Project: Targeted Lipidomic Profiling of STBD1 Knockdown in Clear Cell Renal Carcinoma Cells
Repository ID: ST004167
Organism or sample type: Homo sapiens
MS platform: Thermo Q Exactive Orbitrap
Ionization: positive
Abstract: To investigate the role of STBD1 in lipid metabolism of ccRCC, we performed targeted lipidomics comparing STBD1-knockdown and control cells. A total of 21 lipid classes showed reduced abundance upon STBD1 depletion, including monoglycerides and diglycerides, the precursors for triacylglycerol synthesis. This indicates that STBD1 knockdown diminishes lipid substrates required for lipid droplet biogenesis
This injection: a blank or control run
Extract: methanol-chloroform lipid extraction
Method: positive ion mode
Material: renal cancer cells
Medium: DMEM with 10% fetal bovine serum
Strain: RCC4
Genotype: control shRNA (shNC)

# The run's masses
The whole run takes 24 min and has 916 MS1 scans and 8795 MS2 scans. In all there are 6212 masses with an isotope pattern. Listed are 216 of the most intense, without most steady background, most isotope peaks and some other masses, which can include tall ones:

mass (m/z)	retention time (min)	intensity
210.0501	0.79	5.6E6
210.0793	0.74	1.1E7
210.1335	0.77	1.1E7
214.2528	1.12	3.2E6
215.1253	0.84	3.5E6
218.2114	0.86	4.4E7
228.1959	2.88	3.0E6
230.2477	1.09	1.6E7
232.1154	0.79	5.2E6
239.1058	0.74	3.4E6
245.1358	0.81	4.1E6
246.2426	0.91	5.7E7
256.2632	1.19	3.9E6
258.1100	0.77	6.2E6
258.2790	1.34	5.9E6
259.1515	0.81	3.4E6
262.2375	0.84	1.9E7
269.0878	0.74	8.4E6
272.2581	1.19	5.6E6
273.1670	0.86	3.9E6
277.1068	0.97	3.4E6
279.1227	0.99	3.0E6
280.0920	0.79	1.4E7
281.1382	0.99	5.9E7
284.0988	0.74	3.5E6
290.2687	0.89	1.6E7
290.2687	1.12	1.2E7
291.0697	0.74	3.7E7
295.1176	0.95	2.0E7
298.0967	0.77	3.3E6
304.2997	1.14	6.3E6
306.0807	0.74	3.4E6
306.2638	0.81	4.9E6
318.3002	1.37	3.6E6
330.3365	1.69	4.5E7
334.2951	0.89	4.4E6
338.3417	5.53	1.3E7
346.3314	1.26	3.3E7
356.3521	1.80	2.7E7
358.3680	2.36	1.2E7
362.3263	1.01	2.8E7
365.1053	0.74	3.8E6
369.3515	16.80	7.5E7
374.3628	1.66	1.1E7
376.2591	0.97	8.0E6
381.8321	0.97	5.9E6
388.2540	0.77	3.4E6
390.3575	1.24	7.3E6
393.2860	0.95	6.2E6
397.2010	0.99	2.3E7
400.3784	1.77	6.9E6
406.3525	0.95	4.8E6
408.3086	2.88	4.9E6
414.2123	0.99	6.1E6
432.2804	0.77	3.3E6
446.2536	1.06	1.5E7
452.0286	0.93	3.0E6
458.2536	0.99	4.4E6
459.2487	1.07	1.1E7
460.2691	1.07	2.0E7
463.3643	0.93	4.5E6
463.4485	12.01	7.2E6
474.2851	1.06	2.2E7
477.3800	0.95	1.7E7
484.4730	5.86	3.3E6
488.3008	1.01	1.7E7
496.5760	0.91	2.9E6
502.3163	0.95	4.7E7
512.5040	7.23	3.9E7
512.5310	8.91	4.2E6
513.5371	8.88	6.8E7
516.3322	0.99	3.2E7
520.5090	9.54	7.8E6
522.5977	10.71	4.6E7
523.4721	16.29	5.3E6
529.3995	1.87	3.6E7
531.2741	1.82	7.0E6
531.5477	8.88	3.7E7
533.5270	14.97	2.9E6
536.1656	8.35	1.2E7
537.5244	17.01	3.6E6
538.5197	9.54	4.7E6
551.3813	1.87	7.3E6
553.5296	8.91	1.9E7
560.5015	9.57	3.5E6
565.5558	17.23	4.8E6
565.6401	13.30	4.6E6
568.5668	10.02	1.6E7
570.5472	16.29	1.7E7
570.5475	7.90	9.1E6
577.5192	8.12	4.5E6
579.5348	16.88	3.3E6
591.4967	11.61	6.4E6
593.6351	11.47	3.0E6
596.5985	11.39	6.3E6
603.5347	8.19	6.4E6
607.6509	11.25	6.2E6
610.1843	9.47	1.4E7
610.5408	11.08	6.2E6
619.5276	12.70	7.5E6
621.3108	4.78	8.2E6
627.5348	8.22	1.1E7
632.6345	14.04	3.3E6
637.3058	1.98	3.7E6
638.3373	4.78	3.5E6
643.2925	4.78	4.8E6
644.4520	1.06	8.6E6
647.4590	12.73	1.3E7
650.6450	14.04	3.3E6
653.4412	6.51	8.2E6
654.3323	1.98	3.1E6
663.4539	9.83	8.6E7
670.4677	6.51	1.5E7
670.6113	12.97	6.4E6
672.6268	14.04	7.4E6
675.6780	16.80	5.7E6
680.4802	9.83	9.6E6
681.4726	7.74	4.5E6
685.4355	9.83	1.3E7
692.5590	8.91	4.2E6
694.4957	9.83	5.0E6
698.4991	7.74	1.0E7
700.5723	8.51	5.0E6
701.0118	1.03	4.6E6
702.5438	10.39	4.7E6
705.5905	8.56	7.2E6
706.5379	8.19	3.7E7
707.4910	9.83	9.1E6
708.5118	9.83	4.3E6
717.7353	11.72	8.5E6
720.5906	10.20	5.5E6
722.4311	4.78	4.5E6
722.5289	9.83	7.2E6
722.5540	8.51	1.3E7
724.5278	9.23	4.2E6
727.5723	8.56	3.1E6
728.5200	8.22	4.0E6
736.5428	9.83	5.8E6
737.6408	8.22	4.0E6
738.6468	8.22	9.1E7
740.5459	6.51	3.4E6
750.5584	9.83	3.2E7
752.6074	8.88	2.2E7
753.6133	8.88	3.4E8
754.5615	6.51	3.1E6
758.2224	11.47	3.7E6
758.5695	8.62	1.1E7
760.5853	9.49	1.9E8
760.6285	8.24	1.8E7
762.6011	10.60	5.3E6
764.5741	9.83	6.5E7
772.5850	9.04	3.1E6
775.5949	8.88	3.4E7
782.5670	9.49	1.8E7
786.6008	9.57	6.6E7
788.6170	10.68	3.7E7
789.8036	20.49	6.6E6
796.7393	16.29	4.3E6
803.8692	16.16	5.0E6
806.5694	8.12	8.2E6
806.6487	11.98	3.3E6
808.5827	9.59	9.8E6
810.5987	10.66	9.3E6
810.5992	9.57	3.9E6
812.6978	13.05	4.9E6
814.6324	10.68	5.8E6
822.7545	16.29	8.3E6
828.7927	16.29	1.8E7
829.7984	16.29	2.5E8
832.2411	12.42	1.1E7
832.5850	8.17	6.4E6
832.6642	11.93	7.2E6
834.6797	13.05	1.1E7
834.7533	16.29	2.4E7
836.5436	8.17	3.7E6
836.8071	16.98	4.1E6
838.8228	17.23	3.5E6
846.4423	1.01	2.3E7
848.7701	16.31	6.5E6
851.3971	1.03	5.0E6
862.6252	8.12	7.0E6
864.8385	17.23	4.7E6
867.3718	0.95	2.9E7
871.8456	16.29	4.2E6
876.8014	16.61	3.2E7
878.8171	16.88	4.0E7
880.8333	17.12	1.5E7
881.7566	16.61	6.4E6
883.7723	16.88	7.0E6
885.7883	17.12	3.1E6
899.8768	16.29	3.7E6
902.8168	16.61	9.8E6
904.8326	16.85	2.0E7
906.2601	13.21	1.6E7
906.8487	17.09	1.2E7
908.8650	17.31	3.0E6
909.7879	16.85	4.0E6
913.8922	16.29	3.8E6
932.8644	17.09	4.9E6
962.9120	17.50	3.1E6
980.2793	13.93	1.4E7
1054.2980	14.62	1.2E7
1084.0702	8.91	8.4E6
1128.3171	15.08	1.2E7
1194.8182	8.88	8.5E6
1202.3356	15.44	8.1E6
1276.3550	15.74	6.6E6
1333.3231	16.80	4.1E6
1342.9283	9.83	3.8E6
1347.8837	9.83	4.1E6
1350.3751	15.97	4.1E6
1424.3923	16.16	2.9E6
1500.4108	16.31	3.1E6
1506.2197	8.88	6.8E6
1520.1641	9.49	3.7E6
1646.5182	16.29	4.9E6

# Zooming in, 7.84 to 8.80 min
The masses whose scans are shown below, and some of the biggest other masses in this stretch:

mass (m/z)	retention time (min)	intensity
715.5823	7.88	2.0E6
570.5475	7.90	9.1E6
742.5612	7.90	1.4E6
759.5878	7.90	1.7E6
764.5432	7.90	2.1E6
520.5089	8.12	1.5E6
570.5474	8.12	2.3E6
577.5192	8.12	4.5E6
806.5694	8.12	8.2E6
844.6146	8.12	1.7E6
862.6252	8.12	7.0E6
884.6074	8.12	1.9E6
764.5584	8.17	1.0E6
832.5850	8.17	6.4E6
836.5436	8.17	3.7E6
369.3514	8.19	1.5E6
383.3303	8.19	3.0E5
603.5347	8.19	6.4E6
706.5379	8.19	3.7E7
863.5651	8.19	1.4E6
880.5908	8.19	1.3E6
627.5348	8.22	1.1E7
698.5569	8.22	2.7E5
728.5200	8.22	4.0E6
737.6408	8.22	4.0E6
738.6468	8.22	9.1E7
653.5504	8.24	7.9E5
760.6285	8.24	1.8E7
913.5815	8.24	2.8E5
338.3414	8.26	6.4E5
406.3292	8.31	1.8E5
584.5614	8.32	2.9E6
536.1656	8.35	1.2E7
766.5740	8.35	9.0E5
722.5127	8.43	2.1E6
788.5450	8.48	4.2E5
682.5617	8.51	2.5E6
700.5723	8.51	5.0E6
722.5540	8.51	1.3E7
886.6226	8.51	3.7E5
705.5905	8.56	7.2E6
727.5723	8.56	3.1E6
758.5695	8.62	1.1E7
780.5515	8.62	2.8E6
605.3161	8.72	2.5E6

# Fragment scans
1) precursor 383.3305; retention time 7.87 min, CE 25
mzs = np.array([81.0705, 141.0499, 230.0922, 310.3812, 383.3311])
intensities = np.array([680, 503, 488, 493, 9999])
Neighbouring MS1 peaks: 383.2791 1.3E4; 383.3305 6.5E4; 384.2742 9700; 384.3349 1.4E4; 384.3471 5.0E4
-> Tentative composition C27H43O+. This scan alone may not settle the call.

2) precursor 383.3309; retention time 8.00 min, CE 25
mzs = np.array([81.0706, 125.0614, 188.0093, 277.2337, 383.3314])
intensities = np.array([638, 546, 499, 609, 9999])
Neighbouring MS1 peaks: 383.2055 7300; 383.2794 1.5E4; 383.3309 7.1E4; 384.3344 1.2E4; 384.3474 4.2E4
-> Tentative composition C27H43O+. This scan alone may not settle the call.

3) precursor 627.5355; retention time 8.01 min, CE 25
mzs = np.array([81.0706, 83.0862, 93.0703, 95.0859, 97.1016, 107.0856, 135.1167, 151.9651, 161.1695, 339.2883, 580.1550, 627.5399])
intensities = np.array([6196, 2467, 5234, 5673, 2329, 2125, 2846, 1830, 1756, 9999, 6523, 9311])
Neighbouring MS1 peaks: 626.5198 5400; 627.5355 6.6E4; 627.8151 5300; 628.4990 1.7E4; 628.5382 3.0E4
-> Tentative composition C41H71O4+.
Fragment ions: 81.0706 C6H9+; 83.0862 C6H11+; 93.0703 C7H9+; 95.0859 C7H11+; 97.1016 C7H13+; 107.0856 C8H11+; 135.1167 C10H15+; 627.5399 C41H71O4+ (precursor)

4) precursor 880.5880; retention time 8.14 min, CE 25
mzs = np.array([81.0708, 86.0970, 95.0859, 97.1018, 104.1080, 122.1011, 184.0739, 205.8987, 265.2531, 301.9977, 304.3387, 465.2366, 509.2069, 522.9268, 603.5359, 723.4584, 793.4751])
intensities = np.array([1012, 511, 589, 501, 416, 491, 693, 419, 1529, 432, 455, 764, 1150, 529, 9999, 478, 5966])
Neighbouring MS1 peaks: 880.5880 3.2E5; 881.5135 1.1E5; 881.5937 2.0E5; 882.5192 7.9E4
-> Tentative composition C45H87NO13P+. Likely class: Glycerophospholipids.
Fragment ions: 81.0708 C6H9+; 95.0859 C7H11+; 97.1018 C7H13+; 184.0739 C5H15NO4P+; 265.2531 C18H33O+; 603.5359 C39H71O4+

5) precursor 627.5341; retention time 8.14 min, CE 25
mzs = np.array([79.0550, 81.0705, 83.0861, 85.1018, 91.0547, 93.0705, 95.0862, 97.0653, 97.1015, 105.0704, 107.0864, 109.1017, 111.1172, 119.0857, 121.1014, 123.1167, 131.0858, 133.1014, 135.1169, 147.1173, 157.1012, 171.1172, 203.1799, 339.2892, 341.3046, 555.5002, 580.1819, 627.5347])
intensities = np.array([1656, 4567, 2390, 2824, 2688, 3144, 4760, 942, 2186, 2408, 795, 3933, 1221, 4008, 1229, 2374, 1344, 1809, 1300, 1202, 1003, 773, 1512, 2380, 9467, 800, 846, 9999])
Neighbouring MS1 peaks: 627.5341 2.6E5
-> The ion is C41H71O4+. Likely class: Glycerolipids.
Fragment ions: 79.0550 C6H7+; 81.0705 C6H9+; 83.0861 C6H11+; 85.1018 C6H13+; 91.0547 C7H7+; 93.0705 C7H9+; 95.0862 C7H11+; 97.0653 C6H9O+; 97.1015 C7H13+; 105.0704 C8H9+; 107.0864 C8H11+; 109.1017 C8H13+; 111.1172 C8H15+; 119.0857 C9H11+; 121.1014 C9H13+; 123.1167 C9H15+; 131.0858 C10H11+; 133.1014 C10H13+; 135.1169 C10H15+; 147.1173 C11H15+; 157.1012 C12H13+; 171.1172 C13H15+; 203.1799 C15H23+; 627.5347 C41H71O4+ (precursor)

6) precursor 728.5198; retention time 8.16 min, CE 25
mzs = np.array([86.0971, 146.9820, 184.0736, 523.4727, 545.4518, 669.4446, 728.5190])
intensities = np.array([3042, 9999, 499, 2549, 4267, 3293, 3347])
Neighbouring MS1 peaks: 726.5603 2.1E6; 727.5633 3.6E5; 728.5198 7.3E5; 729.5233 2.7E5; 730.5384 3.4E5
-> C38H76NNaO8P+; most likely C38H76NO8P as [M+Na]+. No structure assigned. Likely class: Glycerophospholipids.
Fragment ions: 86.0971 C5H12N+; 146.9820 C2H5NaO4P+; 523.4727 C31H64NaO4+; 728.5190 C38H76NNaO8P+ (precursor)

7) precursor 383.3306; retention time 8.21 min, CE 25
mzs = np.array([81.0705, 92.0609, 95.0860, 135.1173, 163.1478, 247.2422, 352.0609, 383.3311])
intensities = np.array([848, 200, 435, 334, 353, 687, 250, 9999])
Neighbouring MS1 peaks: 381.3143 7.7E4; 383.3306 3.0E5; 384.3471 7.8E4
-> The ion is C27H43O+. Likely class: Steroids and steroid derivatives.
Ranked candidates: 3,5-cholestadien-7-one, CC(C)CCCC(C)C1CCC2C3C(=O)C=C4C=CCCC4(C)C3CCC12C as [M+H]+: 0.48; 7-Oxocholesterol, CC(C)CCCC(C)C1CCC2C3C(=O)C=C4CC(O)CCC4(C)C3CCC12C as [M+H-H2O]+: 0.13; CC(C)CCCC(C)C1CCC2C3C(C=O)=C4C=CCCC4(C)C3CCC12C as [M+H]+: 0.07; CC1=C(C#CC2=CCCC3(C)C2CCC3C(C)CCCC(C)C)CC(O)CC1 as [M+H]+: 0.05; CC(C)CCCC(C)C1CCC2C3CC(=O)C4=CC=CCC4(C)C3CCC12C as [M+H]+: 0.03; not listed: 0.24
Fragment ions: 81.0705 C6H9+; 95.0860 C7H11+; 135.1173 C10H15+; 383.3311 C27H43O+ (precursor)

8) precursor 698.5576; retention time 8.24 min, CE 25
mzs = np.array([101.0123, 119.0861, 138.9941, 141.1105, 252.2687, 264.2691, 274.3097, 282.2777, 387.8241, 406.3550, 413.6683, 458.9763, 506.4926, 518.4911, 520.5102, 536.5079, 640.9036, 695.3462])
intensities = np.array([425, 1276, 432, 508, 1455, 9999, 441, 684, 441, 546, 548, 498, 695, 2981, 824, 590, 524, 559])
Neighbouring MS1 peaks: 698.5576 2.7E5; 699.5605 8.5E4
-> HexCer 18:1;O2/16:1, C40H75NO8, [M+H]+; hexosylceramide by its class-specific fragments.
Fragment ions: 119.0861 C9H11+; 264.2691 C18H34N+; 406.3550 C22H48NO5+; 520.5102 C34H66NO2+; 536.5079 C34H66NO3+

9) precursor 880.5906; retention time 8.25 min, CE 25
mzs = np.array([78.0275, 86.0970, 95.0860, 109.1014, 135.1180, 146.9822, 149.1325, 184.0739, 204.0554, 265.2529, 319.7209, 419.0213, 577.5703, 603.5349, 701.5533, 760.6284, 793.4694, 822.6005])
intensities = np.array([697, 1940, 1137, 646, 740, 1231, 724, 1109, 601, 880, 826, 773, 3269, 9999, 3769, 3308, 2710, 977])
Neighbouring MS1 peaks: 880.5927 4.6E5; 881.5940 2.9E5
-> The ion is C45H87NO13P+.

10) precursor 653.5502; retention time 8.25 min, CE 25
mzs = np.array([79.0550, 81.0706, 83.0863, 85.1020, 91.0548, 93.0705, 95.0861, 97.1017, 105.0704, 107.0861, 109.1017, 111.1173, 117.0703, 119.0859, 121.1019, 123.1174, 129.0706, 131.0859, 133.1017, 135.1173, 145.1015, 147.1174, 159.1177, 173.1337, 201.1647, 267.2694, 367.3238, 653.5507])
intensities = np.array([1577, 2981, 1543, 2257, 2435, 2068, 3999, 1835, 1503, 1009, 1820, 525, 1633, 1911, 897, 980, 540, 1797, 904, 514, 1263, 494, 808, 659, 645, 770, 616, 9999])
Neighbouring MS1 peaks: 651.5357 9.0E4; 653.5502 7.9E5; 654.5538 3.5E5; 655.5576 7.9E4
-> The ion is C43H73O4+. Likely class: Glycerolipids.
Fragment ions: 79.0550 C6H7+; 81.0706 C6H9+; 83.0863 C6H11+; 85.1020 C6H13+; 91.0548 C7H7+; 93.0705 C7H9+; 95.0861 C7H11+; 97.1017 C7H13+; 105.0704 C8H9+; 107.0861 C8H11+; 109.1017 C8H13+; 111.1173 C8H15+; 117.0703 C9H9+; 119.0859 C9H11+; 121.1019 C9H13+; 123.1174 C9H15+; 129.0706 C10H9+; 131.0859 C10H11+; 133.1017 C10H13+; 135.1173 C10H15+; 145.1015 C11H13+; 147.1174 C11H15+; 159.1177 C12H15+; 173.1337 C13H17+; 201.1647 C15H21+; 267.2694 C18H35O+; 367.3238 C23H43O3+; 653.5507 C43H73O4+ (precursor)

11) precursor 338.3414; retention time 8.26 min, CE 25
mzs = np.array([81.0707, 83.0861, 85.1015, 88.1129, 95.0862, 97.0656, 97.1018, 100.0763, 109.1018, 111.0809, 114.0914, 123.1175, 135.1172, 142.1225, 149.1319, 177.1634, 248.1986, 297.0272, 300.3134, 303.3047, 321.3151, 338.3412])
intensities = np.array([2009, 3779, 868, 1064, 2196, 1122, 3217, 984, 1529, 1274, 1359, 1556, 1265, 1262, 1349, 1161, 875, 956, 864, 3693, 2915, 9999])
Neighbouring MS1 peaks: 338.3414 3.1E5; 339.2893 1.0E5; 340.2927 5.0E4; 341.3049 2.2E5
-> Losses from the precursor: NH3 to 321.3151, H2O + NH3 to 303.3047. Small ions: 135.1172 C10H15+, 123.1175 C9H15+, 111.0809 C7H11O+, 109.1018 C8H13+, 100.0763 C5H10NO+, 97.1018 C7H13+, 97.0656 C6H9O+, 95.0862 C7H11+, 88.1129 C5H14N+, 85.1015 C6H13+, 83.0861 C6H11+, 81.0707 C6H9+.

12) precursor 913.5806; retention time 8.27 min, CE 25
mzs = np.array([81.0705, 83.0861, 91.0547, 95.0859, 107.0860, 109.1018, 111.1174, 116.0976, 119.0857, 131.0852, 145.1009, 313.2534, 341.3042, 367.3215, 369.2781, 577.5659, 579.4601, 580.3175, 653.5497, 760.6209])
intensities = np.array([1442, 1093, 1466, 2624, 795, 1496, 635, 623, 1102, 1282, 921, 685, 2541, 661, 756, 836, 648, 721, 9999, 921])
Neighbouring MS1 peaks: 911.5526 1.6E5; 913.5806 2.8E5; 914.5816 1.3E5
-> C49H86O13P+; most likely C49H85O13P as [M+H]+. No structure assigned. Likely class: Glycerophospholipids.
Fragment ions: 81.0705 C6H9+; 83.0861 C6H11+; 91.0547 C7H7+; 95.0859 C7H11+; 107.0860 C8H11+; 109.1018 C8H13+; 111.1174 C8H15+; 119.0857 C9H11+; 131.0852 C10H11+; 145.1009 C11H13+; 313.2534 C22H33O+; 367.3215 C23H43O3+; 369.2781 C18H42O5P+; 653.5497 C36H78O7P+

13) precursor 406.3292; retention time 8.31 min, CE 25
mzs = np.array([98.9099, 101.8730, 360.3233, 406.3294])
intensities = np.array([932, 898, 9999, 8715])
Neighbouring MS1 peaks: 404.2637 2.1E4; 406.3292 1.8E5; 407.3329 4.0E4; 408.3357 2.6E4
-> Tentative composition C23H45NNaO3+. This scan alone may not settle the call.

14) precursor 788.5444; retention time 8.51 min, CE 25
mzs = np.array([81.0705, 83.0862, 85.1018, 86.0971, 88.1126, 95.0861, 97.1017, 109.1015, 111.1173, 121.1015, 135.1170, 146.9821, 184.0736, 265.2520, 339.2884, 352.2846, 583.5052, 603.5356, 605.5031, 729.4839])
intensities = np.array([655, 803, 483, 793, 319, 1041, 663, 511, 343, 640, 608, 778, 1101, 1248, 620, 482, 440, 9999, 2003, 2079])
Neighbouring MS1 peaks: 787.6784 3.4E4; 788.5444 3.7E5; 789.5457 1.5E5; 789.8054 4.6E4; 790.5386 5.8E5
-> C42H79NO10P+; most likely C42H78NO10P as [M+H]+. No structure assigned. Likely class: Glycerophospholipids.
Fragment ions: 81.0705 C6H9+; 83.0862 C6H11+; 85.1018 C6H13+; 86.0971 C5H12N+; 95.0861 C7H11+; 97.1017 C7H13+; 109.1015 C8H13+; 121.1015 C9H13+; 135.1170 C10H15+; 184.0736 C5H15NO4P+; 603.5356 C39H71O4+

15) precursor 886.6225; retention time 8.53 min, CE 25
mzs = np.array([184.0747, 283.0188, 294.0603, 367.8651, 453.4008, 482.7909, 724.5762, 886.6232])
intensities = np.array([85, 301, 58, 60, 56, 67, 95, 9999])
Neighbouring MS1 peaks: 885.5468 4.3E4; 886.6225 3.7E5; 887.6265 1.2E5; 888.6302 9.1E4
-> [M+Na]+ of Hex2Cer 34:0;O2, C46H89NO13. Another ion of the same compound would help confirm this.
Fragment ions: 283.0188 C7H9NO11+•; 724.5762 C42H78NO8+; 886.6232 C46H89NNaO13+ (precursor)

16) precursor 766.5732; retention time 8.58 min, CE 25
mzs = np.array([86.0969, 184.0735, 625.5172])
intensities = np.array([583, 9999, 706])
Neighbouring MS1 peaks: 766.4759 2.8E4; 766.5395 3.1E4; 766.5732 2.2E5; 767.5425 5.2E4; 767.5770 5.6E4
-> [M+H]+ of PC O-36:5, C44H80NO7P (rule-based lipid annotation). Sum composition; the individual chains are not resolved.
Fragment ions: 86.0969 C5H12N+; 184.0735 C5H15NO4P+

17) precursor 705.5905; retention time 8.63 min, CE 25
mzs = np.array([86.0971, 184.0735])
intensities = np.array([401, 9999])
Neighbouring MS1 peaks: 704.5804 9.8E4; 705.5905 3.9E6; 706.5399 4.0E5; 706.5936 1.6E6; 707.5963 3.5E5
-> The ion is C39H82N2O6P+. Likely class: Sphingolipids.
Fragment ions: 86.0971 C5H12N+; 184.0735 C5H15NO4P+

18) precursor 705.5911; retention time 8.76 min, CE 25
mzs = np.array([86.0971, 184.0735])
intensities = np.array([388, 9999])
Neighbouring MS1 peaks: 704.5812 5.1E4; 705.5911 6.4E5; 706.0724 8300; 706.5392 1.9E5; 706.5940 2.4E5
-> The ion is C39H82N2O6P+. Likely class: Sphingolipids.
Fragment ions: 184.0735 C5H15NO4P+

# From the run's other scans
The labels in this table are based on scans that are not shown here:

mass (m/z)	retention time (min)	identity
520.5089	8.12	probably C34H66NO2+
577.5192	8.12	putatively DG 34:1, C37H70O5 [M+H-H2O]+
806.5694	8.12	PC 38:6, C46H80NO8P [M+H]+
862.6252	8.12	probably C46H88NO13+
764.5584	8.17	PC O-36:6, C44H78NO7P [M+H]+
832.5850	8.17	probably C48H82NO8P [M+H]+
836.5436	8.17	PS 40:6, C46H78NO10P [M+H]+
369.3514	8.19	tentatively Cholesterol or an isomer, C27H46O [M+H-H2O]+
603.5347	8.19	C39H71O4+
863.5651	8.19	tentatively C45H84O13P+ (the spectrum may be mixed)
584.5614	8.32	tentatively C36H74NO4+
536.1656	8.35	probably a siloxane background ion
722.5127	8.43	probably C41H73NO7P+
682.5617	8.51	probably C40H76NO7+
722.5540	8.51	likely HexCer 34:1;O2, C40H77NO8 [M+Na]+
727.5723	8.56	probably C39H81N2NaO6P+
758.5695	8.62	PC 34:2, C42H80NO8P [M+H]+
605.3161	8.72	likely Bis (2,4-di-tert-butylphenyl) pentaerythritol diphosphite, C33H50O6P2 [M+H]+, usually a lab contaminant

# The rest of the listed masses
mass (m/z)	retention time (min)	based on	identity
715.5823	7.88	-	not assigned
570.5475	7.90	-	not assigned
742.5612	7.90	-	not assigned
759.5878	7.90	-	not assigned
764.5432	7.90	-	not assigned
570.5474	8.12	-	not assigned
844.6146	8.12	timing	probably [M+H-H2O]+ of the molecule that gives 862.6252 (C46H87NO13)
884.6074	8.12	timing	probably [M+Na]+ of the molecule that gives 862.6252 (C46H87NO13)
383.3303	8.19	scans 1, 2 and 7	tentatively C27H43O+
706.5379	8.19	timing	probably [M+H]+ of the molecule that gives 728.5200 (C38H76NO8P)
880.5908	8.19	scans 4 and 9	tentatively C45H87NO13P+
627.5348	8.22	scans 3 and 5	tentatively C41H71O4+
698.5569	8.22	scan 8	HexCer 18:1;O2/16:1, C40H75NO8 [M+H]+
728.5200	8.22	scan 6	probably C38H76NO8P [M+Na]+
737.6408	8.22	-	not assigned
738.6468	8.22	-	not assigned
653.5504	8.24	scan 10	C43H73O4+
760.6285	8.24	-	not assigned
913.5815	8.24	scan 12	probably C49H85O13P [M+H]+
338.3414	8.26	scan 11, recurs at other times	not assigned (perhaps background, or a peak's tail)
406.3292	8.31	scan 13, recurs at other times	tentatively C23H45NNaO3+ (perhaps background, or a peak's tail)
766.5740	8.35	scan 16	PC O-36:5, C44H80NO7P [M+H]+
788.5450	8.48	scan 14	probably C42H78NO10P [M+H]+
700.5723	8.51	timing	probably [M+H]+ of the molecule that gives 722.5540 (likely HexCer 34:1;O2)
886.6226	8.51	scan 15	likely Hex2Cer 34:0;O2, C46H89NO13 [M+Na]+
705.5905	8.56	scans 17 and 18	C39H82N2O6P+
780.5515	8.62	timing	probably [M+Na]+ of the molecule that gives 758.5695 (PC 34:2)

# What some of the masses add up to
- At 8.12 min, 3 masses probably come from one molecule, C46H87NO13: 862.6252 [M+H]+, 884.6074 [M+Na]+ and 844.6146 [M+H-H2O]+.
- At 8.22 min, 2 masses probably come from one molecule, C38H76NO8P: 728.5200 [M+Na]+ and 706.5379 [M+H]+.
- At 8.51 min, 2 masses probably come from one molecule, likely HexCer 34:1;O2 (C40H77NO8): 722.5540 [M+Na]+ and 700.5723 [M+H]+.
- At 8.62 min, 2 masses probably come from one molecule, PC 34:2 (C42H80NO8P): 758.5695 [M+H]+ and 780.5515 [M+Na]+.